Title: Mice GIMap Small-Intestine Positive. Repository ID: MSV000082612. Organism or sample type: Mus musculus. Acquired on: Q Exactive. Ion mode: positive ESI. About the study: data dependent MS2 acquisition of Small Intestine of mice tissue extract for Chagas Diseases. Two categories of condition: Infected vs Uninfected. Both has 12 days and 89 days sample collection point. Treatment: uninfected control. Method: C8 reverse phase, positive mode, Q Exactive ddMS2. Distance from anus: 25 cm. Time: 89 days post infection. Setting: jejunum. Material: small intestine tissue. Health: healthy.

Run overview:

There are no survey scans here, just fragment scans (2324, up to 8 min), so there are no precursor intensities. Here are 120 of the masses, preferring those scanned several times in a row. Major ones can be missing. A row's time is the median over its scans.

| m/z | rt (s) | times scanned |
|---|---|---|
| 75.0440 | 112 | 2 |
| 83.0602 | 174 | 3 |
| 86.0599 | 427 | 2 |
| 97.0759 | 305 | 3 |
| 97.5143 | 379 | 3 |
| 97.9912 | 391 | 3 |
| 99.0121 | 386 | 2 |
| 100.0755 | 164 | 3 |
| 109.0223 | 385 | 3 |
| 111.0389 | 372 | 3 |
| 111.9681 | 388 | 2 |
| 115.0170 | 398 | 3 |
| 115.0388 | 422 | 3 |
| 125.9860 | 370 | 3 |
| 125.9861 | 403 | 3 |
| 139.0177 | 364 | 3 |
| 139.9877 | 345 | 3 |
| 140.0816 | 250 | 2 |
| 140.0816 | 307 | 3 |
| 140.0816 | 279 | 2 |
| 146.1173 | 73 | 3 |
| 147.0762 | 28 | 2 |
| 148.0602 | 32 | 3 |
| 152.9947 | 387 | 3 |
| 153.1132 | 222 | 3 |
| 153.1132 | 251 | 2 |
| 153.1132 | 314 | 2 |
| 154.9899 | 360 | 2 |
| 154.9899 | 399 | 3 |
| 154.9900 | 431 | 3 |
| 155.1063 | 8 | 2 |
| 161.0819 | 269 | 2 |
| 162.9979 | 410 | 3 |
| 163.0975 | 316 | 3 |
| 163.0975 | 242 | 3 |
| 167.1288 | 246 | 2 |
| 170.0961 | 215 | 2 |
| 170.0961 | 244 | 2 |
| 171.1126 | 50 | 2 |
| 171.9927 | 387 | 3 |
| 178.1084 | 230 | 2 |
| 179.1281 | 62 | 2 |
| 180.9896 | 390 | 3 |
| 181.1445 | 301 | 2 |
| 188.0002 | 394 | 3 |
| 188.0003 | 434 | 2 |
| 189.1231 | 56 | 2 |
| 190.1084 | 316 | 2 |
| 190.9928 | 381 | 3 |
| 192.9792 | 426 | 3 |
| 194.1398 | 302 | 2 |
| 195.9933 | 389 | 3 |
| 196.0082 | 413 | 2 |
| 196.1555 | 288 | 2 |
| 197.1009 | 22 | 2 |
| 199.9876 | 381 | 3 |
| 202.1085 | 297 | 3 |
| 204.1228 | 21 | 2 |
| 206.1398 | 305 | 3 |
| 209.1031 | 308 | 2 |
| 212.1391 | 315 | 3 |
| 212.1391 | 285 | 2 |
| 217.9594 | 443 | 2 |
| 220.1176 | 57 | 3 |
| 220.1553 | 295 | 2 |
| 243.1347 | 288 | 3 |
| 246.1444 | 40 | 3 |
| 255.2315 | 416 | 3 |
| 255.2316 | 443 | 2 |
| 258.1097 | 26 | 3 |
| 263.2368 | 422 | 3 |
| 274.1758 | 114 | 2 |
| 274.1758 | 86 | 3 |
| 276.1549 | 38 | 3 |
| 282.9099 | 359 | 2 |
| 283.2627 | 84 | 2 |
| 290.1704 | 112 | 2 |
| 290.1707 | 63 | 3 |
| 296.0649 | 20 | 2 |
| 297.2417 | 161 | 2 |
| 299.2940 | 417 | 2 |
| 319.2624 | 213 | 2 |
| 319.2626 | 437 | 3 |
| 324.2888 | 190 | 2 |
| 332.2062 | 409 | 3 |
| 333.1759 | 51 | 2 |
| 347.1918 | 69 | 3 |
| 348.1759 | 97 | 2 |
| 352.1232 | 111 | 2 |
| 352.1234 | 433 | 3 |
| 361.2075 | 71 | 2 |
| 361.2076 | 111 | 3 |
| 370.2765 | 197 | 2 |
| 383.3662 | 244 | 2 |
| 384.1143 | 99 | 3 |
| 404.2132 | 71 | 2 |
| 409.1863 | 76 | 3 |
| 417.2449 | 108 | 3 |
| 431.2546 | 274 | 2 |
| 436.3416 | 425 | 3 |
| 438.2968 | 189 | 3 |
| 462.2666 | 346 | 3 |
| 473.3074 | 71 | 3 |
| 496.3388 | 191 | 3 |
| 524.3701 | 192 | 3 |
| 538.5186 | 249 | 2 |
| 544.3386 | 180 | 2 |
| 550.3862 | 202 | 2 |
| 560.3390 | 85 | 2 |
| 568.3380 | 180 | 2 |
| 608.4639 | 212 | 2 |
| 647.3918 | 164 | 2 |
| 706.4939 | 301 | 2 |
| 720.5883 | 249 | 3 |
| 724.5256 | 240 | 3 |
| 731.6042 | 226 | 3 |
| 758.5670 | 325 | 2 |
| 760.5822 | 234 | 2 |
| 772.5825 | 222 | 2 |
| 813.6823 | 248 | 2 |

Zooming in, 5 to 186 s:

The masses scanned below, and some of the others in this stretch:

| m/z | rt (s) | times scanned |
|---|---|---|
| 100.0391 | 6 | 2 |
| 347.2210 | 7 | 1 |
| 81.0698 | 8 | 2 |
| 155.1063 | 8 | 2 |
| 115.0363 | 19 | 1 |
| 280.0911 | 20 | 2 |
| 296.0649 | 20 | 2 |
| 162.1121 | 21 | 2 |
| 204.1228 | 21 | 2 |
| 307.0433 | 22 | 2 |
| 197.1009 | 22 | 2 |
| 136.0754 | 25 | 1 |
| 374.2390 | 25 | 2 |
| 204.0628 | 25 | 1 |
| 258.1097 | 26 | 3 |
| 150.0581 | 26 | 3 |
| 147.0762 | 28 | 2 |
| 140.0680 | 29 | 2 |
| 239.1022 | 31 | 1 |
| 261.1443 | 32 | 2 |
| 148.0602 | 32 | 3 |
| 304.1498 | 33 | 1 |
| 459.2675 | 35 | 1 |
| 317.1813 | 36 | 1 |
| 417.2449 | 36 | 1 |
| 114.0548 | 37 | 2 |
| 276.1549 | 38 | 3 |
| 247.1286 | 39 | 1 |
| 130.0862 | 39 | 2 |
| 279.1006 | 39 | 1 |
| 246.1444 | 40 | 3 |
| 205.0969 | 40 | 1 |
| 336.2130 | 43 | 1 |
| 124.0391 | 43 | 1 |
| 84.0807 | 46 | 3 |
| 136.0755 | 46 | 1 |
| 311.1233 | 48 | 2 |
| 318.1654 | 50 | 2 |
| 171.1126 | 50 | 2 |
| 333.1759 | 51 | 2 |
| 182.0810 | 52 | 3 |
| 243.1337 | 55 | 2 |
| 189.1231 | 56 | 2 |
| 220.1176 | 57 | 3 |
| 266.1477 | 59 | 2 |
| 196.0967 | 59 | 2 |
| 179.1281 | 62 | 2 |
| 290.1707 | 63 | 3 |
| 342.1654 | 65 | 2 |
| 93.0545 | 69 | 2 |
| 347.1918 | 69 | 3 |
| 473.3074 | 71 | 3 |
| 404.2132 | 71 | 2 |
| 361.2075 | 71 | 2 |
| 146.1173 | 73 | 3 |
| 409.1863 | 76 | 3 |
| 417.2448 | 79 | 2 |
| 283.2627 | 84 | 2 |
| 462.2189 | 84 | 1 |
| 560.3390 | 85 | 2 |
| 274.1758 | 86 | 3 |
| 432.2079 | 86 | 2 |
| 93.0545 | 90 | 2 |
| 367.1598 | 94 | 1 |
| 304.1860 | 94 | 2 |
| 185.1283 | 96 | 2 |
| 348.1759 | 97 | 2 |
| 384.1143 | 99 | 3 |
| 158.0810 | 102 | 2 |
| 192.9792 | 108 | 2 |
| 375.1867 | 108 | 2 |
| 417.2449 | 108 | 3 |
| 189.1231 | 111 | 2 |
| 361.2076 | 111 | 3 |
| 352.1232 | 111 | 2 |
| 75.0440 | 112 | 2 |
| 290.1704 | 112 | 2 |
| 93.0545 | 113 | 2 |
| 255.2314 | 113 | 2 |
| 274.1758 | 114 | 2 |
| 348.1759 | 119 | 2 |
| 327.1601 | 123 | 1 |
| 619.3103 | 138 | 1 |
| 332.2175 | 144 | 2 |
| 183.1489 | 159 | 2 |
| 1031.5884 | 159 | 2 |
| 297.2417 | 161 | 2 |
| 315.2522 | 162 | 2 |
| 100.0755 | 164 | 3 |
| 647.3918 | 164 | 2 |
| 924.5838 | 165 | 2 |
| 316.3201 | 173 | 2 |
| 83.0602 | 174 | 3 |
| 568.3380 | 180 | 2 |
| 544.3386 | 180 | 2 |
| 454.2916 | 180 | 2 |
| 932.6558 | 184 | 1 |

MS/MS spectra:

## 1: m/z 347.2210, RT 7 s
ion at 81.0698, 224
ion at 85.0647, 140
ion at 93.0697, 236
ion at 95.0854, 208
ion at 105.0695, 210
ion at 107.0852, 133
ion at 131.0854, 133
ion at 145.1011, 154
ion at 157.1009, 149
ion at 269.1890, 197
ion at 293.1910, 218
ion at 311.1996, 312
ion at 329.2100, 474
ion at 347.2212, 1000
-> Ion formula C21H31O4+; adduct and structure open. Estimated probability 1.00. Class: Steroids and steroid derivatives.
Structure candidates for C21H30O4 [M+H]+, most likely first:
  CC(=O)C1CCC2C3=CC(=O)C4CC(O)CCC4(C)C3C(O)CC12C, p=0.08
  CC(=O)C1CCC2C3C(=O)C=C4CC(O)CCC4(C)C3C(O)CC12C, p=0.07
  CC(=O)C1CCC2C3=CC(=O)C4CC(O)C(O)CC4(C)C3CCC12C, p=0.04
  CC(=O)C1(O)CCC2C3C(=O)C=C4CC(O)CCC4(C)C3CCC21C, p=0.04
  not listed, p=0.77

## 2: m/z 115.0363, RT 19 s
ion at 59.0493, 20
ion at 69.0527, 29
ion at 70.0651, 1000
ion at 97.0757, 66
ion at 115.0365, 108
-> Not annotated.

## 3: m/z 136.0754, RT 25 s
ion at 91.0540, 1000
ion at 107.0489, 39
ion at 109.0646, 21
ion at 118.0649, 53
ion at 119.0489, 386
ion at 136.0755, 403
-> Ion formula C8H10NO+; adduct and structure open. Possibly formed in the source. Estimated probability 1.00.

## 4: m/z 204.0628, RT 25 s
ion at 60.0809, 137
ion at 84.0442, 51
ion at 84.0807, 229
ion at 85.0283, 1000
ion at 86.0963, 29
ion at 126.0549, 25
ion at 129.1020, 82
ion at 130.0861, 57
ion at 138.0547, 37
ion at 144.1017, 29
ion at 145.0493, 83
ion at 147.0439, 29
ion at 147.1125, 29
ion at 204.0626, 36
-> Likely formula C9H11NO3 ([M+Na]+, ion C9H11NNaO3+). This ion alone may not settle the call. Estimated probability 0.87.

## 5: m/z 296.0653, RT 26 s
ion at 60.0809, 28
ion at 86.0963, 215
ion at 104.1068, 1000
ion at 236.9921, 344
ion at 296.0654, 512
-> [M+K]+ of C8H20NO6P: Glycero-3-phosphocholine, C[N+](C)(C)CCOP(=O)([O-])OCC(O)CO. Estimated probability 0.95. Class: Glycerophospholipids.
Structure candidates for C8H20NO6P [M+K]+, most likely first:
  Glycero-3-phosphocholine, C[N+](C)(C)CCOP(=O)([O-])OCC(O)CO, p=0.95
  not listed, p=0.05

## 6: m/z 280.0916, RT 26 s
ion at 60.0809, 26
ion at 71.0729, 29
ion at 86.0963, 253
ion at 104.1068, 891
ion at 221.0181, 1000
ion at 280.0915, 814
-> Elutes with scan 5, and the two masses fit one molecule, C8H20NO6P, as [M+K]+ there and [M+Na]+ here. C8H20NO6P, seen as [M+Na]+. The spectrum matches Glycero-3-phosphocholine, C[N+](C)(C)CCOP(=O)([O-])OCC(O)CO (MSI level 2). (Lipids and lipid-like molecules / Glycerophospholipids)

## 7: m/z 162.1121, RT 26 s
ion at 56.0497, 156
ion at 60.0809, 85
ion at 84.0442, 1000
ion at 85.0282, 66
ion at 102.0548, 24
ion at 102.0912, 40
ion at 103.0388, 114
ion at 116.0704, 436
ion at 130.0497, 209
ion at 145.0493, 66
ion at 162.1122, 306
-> Ion formula C7H16NO3+; adduct and structure open. Estimated probability 1.00. Class: Organonitrogen compounds.

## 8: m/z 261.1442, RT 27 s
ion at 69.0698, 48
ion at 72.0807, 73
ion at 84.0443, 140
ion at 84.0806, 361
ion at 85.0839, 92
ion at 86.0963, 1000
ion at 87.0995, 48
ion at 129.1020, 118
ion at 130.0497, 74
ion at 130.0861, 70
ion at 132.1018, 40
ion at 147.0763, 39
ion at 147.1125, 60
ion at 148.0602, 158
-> Tentative: Leu-Glu (C11H20N2O5, [M+H]+), N(C(=O)C(N)CC(C)C)C(CCC(=O)O)C(=O)O, or a close isomer. Compound class: Organic acids and derivatives > Carboxylic acids and derivatives.

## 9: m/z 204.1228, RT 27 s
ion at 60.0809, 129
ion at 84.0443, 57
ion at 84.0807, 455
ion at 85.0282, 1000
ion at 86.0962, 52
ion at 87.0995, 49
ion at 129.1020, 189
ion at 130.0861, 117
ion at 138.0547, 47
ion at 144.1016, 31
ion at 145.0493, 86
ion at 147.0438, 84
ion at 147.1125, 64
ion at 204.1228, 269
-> Formula C9H17NO4, ion [M+H]+. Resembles Acetylcarnitine (CC(=O)OC(CC(=O)[O-])C[N+](C)(C)C) but not peak for peak; possibly an isomer. In shorthand, CAR 2:0. Compound class: Lipids and lipid-like molecules / Fatty Acyls.

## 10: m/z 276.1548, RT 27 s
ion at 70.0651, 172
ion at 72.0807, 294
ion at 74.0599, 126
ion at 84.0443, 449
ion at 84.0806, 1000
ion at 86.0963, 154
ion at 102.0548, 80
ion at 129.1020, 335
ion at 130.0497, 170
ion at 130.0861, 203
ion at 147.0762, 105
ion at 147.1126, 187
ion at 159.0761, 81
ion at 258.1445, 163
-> Likely formula C11H21N3O5 ([M+H]+, ion C11H22N3O5+). Estimated probability 0.98. Class: Carboxylic acids and derivatives.

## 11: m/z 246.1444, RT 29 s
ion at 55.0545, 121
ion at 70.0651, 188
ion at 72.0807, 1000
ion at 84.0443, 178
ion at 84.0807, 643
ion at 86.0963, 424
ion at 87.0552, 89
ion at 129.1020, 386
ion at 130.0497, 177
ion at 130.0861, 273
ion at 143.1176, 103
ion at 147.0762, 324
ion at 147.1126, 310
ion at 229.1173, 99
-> Likely formula C10H19N3O4 ([M+H]+, ion C10H20N3O4+). Estimated probability 0.96. Class: Carboxylic acids and derivatives.

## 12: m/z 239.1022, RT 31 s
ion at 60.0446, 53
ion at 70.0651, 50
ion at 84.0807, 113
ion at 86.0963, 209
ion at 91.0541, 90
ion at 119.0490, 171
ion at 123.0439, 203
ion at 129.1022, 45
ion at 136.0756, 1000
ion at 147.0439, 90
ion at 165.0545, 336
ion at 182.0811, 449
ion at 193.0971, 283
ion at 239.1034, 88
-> [M+H]+, C11H14N2O4, NCC(O)=NC(Cc1ccc(O)cc1)C(=O)O, Gly-Tyr [level 2] A positional isomer or stereoisomer could give the same spectrum. (Organic acids and derivatives / Carboxylic acids and derivatives)

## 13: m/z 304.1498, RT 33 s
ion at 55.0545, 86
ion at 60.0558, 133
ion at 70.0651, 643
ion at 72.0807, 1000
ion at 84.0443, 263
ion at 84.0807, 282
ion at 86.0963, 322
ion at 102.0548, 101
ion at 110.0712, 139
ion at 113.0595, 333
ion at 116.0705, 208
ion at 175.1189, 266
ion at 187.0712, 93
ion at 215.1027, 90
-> Likely formula C12H21N3O6 ([M+H]+, ion C12H22N3O6+). Estimated probability 0.99.

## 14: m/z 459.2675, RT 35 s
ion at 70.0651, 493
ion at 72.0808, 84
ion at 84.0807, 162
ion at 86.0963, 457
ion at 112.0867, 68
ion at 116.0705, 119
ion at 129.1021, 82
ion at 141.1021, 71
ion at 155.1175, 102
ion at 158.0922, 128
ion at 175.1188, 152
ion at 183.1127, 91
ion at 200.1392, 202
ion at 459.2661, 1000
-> Likely formula C18H34N8O6 ([M+H]+, ion C18H35N8O6+). Estimated probability 0.95. Class: Polypeptides.
Structure candidates for C18H34N8O6 [M+H]+, most likely first:
  CC(C)CC(NC(=O)C(N)CC(N)=O)C(=O)NCC(=O)NC(CCCNC(=N)N)C(=O)O (in silico), p=0.12
  not listed, p=0.88

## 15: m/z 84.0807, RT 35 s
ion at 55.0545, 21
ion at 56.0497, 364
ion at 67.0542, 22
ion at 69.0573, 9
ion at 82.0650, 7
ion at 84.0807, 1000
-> Ion formula C5H10N+; adduct and structure open. Possibly formed in the source. Estimated probability 1.00.

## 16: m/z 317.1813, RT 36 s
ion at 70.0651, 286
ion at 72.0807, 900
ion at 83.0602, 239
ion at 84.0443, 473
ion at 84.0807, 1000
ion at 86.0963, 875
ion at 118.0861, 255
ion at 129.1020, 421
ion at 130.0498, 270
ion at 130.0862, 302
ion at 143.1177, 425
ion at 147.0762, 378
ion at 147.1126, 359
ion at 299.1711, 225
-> Likely formula C13H24N4O5 ([M+H]+, ion C13H25N4O5+). Estimated probability 0.96.
Structure candidates for C13H24N4O5 [M+H]+, most likely first:
  Gly-Ile-Gln, CCC(C)C(NC(=O)CN)C(=O)NC(CCC(N)=O)C(=O)O, p=0.09
  Gly-Leu-Gln, CC(C)CC(NC(=O)CN)C(=O)NC(CCC(N)=O)C(=O)O, p=0.05
  Leu-Ala-Asn, CC(C)CC(N)C(=O)NC(C)C(=O)NC(CC(N)=O)C(=O)O, p=0.04
  not listed, p=0.82

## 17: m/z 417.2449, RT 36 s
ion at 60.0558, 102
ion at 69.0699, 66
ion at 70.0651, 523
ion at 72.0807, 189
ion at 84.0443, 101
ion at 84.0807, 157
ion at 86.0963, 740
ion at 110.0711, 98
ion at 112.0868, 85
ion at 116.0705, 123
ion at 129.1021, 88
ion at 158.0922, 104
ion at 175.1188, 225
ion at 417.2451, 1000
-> Likely formula C17H32N6O6 ([M+H]+, ion C17H33N6O6+). Estimated probability 0.97. Class: Polypeptides.

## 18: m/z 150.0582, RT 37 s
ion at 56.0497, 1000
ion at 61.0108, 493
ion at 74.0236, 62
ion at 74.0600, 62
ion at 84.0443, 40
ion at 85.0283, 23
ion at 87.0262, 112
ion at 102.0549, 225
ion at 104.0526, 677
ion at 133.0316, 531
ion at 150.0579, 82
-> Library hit: Methionine; C5H11NO2S; [M+H]+; OC(=O)C(N)CCSC. Compound class: Organic acids and derivatives / Carboxylic acids and derivatives.

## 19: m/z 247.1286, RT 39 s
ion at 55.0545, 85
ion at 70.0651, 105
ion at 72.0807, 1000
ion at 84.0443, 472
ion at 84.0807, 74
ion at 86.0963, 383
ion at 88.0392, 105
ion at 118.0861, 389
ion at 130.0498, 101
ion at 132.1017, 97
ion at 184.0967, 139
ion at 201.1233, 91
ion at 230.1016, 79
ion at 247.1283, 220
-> Ion formula C10H19N2O5+; adduct and structure open. Estimated probability 1.00. Class: Carboxylic acids and derivatives.

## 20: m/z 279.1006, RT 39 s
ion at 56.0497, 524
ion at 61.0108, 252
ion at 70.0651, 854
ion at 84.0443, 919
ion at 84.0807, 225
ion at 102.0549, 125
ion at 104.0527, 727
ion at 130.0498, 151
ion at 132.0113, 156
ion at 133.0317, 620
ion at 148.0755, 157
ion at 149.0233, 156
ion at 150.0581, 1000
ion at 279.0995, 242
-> [M+H]+ of C10H18N2O5S. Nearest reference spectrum gamma-Glutamylmethionine, CSCCC(NC(=O)CCC(N)C(=O)O)C(=O)O; the fit is partial, so an isomer is as likely. Belongs to Carboxylic acids and derivatives.

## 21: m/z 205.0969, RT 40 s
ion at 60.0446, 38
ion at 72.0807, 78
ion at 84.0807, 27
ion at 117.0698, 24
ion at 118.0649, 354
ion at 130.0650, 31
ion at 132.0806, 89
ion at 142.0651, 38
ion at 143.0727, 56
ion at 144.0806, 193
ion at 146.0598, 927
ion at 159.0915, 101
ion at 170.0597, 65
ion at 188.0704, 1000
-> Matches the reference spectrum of Tryptophan. Formula C11H12N2O2, ion [M+H]+, structure [nH]1cc(CC(N)C(=O)O)c2ccccc12. Belongs to Organoheterocyclic compounds > Indoles and derivatives.

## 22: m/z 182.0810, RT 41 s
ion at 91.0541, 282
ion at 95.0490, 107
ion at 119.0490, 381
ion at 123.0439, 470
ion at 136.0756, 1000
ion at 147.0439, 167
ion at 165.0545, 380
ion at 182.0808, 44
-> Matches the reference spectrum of Tyrosine. Formula C9H11NO3, ion [M+H]+, structure NC(Cc1ccc(O)cc1)C(=O)O. Class: Carboxylic acids and derivatives.

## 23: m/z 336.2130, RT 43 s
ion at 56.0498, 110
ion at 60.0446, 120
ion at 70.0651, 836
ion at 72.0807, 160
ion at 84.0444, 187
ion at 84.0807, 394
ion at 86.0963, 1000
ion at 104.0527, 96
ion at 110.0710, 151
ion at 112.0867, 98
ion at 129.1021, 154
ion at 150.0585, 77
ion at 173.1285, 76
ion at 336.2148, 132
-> By mass alone: 86.0963 C5H12N+, 84.0807 C5H10N+, 84.0444 C4H6NO+, 72.0807 C4H10N+, 70.0651 C4H8N+. Formula candidates: C14H30N3O6+ 0.09.

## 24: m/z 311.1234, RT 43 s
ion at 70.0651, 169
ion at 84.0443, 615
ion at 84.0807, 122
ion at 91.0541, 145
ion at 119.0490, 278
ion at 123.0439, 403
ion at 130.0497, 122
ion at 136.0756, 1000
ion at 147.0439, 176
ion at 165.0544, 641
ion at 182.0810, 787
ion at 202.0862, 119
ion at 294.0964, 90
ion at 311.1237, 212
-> Putatively Glutamyltyrosine (C14H18N2O6, [M+H]+): C(CC(=O)NC(Cc1ccc(O)cc1)C(=O)O)C(N)C(=O)O. Compound class: Organic acids and derivatives / Carboxylic acids and derivatives.

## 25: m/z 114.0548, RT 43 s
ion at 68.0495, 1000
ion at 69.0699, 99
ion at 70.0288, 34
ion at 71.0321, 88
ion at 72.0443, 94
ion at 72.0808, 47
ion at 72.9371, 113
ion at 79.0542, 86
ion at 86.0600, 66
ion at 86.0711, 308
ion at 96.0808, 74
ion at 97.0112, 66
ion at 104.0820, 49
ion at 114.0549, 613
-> Ion formula C5H8NO2+; adduct and structure open. Estimated probability 1.00. Class: Carboxylic acids and derivatives.
Structure candidates, most likely first:
  1-Pyrroline-5-carboxylic acid, O=C(O)C1CCC=N1 as [M+H]+, p=0.35
  4-hydroxyproline, O=C(O)C1CC(O)CN1 as [M+H-H2O]+, p=0.05
  Propargylglycine, C#CCC(N)C(=O)O as [M+H]+, p=0.04
  Acetic acid, 2-(prop-2-ynylamino)-, C#CCNCC(=O)O as [M+H]+, p=0.03
  not listed, p=0.53

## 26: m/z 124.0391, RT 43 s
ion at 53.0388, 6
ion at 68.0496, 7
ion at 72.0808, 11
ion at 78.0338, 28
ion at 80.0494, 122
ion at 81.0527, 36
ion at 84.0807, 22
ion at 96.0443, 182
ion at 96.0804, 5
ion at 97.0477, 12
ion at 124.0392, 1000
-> C6H5NO2, seen as [M+H]+. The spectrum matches nicotinic acid, O=C(O)c1cccnc1 (MSI level 2). Could also be Isonicotinic acid (O=C(O)c1ccncc1). Compound class: Pyridines and derivatives.

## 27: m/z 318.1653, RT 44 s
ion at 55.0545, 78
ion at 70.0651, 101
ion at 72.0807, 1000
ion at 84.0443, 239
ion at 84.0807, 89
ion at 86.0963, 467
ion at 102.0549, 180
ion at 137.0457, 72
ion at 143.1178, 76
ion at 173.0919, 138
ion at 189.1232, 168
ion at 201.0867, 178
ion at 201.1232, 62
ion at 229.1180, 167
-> Likely formula C13H23N3O6 ([M+H]+, ion C13H24N3O6+). Estimated probability 0.97.

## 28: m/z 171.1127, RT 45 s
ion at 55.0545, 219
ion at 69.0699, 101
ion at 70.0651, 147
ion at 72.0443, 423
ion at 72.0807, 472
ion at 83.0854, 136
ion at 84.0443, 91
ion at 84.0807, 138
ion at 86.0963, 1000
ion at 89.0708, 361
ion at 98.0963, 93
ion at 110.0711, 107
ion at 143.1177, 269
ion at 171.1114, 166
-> Ion formula C8H15N2O2+; adduct and structure open. Estimated probability 1.00.

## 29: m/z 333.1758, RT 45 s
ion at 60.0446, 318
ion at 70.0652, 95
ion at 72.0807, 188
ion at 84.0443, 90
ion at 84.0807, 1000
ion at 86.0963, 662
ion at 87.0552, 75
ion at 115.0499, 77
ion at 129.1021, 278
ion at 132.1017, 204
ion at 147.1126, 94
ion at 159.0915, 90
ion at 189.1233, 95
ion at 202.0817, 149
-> Likely formula C13H24N4O6 ([M+H]+, ion C13H25N4O6+). Estimated probability 0.98.

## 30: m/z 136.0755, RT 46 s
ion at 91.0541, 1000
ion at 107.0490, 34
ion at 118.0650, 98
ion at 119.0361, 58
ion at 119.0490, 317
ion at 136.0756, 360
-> Ion formula C8H10NO+; adduct and structure open. Estimated probability 1.00.

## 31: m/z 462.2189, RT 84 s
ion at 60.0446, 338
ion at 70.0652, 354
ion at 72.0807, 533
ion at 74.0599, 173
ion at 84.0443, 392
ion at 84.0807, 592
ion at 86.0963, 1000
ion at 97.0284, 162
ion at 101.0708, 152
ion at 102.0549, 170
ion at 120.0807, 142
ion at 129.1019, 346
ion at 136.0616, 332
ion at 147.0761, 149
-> Likely formula C18H31N5O9 ([M+H]+, ion C18H32N5O9+). Estimated probability 0.90. Class: Polypeptides.

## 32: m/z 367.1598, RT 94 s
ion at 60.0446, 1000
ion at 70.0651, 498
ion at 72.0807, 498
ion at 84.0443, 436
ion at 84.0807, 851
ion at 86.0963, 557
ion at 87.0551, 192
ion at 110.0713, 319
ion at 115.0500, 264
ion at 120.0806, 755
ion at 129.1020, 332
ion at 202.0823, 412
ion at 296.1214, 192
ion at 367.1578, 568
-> By mass alone: 120.0806 C8H10N+, 86.0963 C5H12N+, 84.0807 C5H10N+, 70.0651 C4H8N+, 60.0446 C2H6NO+. Formula candidates: C16H23N4O6+ 0.55. Top candidate: [M+H]+ of C16H22N4O6.

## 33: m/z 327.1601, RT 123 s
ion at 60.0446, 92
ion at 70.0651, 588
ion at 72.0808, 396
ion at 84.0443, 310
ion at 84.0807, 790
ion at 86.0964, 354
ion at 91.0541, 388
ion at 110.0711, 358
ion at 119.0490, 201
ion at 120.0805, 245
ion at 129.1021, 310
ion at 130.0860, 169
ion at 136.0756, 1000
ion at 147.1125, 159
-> By mass alone: 136.0756 C8H10NO+, 91.0541 C7H7+, 84.0807 C5H10N+, 72.0808 C4H10N+, 70.0651 C4H8N+.

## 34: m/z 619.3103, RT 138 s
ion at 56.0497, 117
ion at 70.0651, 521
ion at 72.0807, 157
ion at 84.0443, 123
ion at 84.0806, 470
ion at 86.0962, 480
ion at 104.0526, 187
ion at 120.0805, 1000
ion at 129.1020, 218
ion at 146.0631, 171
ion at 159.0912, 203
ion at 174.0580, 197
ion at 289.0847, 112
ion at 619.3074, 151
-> Likely formula C26H46N6O9S ([M+H]+, ion C26H47N6O9S+). This scan alone may not settle the call. Estimated probability 0.87.
Structure candidates for C26H46N6O9S [M+H]+, most likely first:
  CCC(C)C(NC(=O)C(C)NC(=O)C(CC(=O)O)NC(=O)C(CCSC)NC(C)=O)C(=O)NC(CCCCN)C(=O)O (in silico), p=0.12
  not listed, p=0.88

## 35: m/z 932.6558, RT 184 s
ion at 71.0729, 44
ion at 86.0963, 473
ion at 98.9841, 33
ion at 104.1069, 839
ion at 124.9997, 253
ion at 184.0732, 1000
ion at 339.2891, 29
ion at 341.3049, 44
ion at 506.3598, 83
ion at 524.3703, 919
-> By mass alone: 104.1069 C5H14NO+, 86.0963 C5H12N+.

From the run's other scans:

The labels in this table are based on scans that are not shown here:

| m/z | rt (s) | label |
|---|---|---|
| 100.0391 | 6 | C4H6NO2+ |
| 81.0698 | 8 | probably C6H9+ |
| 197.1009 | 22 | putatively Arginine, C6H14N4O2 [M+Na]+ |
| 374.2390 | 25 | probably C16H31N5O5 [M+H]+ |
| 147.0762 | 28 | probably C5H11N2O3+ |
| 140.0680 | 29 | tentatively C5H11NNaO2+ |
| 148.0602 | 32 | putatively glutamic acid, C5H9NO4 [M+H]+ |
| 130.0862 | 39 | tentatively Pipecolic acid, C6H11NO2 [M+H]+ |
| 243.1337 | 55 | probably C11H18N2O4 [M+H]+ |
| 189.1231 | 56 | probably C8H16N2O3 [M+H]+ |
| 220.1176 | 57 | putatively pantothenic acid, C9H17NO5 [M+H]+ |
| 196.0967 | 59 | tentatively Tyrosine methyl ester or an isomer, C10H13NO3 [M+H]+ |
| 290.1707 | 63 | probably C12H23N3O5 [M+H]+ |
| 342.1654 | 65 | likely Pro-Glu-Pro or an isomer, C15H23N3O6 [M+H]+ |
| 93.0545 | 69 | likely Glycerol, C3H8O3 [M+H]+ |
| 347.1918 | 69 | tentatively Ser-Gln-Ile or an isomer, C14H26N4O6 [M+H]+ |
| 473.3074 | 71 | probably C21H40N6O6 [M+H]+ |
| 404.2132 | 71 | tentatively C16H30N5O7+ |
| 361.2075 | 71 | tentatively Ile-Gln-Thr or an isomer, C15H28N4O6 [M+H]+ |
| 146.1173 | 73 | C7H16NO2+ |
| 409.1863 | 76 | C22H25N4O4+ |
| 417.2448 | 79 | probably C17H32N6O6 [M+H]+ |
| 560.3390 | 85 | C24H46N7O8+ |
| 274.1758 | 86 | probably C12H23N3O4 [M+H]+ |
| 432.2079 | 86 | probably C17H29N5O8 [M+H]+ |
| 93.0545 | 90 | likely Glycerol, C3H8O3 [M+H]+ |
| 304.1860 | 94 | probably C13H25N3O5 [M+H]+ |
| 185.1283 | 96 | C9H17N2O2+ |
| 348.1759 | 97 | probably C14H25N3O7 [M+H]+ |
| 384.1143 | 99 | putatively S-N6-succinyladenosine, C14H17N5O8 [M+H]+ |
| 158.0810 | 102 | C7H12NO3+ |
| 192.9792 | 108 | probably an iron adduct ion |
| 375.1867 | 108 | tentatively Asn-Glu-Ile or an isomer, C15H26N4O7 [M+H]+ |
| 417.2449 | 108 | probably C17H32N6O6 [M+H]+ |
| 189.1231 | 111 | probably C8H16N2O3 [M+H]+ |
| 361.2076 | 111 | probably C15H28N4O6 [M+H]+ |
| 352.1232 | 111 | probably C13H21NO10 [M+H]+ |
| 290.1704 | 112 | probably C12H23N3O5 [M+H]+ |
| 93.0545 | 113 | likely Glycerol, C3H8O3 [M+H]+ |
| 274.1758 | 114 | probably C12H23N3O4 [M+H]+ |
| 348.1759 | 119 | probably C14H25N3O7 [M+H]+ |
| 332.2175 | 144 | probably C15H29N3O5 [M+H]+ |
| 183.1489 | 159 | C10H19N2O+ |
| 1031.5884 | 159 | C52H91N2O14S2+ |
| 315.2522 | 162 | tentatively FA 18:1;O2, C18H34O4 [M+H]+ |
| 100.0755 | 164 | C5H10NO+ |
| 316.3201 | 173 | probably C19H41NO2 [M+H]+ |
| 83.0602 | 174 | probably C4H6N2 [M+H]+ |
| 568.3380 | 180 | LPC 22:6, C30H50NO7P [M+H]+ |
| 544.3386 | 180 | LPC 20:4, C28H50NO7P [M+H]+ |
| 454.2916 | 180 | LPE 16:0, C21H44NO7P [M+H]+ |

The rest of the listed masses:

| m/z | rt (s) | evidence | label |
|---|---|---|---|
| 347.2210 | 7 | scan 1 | C21H31O4+ |
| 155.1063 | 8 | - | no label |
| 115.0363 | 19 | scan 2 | no label |
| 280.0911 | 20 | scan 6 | putatively Glycero-3-phosphocholine, C8H20NO6P [M+Na]+ |
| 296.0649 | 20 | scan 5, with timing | probably [M+K]+ of the molecule that gives 280.0911 (putatively Glycero-3-phosphocholine) |
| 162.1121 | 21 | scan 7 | C7H16NO3+ |
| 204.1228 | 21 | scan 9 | tentatively Acetylcarnitine or an isomer, C9H17NO4 [M+H]+ |
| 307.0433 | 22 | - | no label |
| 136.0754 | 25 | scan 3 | C8H10NO+ |
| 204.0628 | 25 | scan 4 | probably C9H11NO3 [M+Na]+ |
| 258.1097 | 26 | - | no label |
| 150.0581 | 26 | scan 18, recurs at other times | putatively Methionine, C5H11NO2S [M+H]+ (perhaps background, or a peak's tail) |
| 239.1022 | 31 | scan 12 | putatively Gly-Tyr, C11H14N2O4 [M+H]+ |
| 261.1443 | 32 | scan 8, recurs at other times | tentatively Leu-Glu or an isomer, C11H20N2O5 [M+H]+ (perhaps background, or a peak's tail) |
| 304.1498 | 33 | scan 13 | probably C12H21N3O6 [M+H]+ |
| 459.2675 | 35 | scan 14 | probably C18H34N8O6 [M+H]+ |
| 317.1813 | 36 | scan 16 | probably C13H24N4O5 [M+H]+ |
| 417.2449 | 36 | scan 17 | probably C17H32N6O6 [M+H]+ |
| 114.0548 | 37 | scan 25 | C5H8NO2+ |
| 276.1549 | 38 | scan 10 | probably C11H21N3O5 [M+H]+ |
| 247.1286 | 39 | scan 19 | C10H19N2O5+ |
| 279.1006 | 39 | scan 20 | tentatively gamma-Glutamylmethionine or an isomer, C10H18N2O5S [M+H]+ |
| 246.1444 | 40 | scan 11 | probably C10H19N3O4 [M+H]+ |
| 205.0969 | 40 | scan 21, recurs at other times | putatively Tryptophan, C11H12N2O2 [M+H]+ (perhaps background, or a peak's tail) |
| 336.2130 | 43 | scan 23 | no label |
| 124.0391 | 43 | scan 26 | putatively nicotinic acid or an isomer, C6H5NO2 [M+H]+ |
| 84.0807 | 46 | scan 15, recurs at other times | C5H10N+ (perhaps background, or a peak's tail) |
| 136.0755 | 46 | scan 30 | C8H10NO+ |
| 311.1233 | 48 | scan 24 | putatively Glutamyltyrosine, C14H18N2O6 [M+H]+ |
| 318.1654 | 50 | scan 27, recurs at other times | probably C13H23N3O6 [M+H]+ (perhaps background, or a peak's tail) |
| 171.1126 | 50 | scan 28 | C8H15N2O2+ |
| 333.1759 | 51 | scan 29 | probably C13H24N4O6 [M+H]+ |
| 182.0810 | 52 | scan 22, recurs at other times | putatively Tyrosine, C9H11NO3 [M+H]+ (perhaps background, or a peak's tail) |
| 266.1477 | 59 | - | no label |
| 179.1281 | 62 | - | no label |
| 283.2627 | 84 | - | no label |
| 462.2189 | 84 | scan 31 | probably C18H31N5O9 [M+H]+ |
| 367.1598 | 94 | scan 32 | no label |
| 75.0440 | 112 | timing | probably [M+H-H2O]+ of the molecule that gives 93.0545 (likely Glycerol) |
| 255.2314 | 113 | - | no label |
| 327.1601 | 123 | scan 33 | no label |
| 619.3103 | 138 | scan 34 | probably C26H46N6O9S [M+H]+ |
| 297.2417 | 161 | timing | probably [M+H-H2O]+ of the molecule that gives 315.2522 (tentatively FA 18:1;O2) |
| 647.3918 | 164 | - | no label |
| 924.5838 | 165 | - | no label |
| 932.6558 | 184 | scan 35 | no label |

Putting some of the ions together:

- At 20 s, 2 masses probably come from one molecule, putatively Glycero-3-phosphocholine (C8H20NO6P): 280.0911 [M+Na]+ and 296.0649 [M+K]+.
- At 113 s, 2 masses probably come from one molecule, likely Glycerol (C3H8O3): 93.0545 [M+H]+ and 75.0440 [M+H-H2O]+.
- At 162 s, 2 masses probably come from one molecule, tentatively FA 18:1;O2 (C18H34O4): 315.2522 [M+H]+ and 297.2417 [M+H-H2O]+.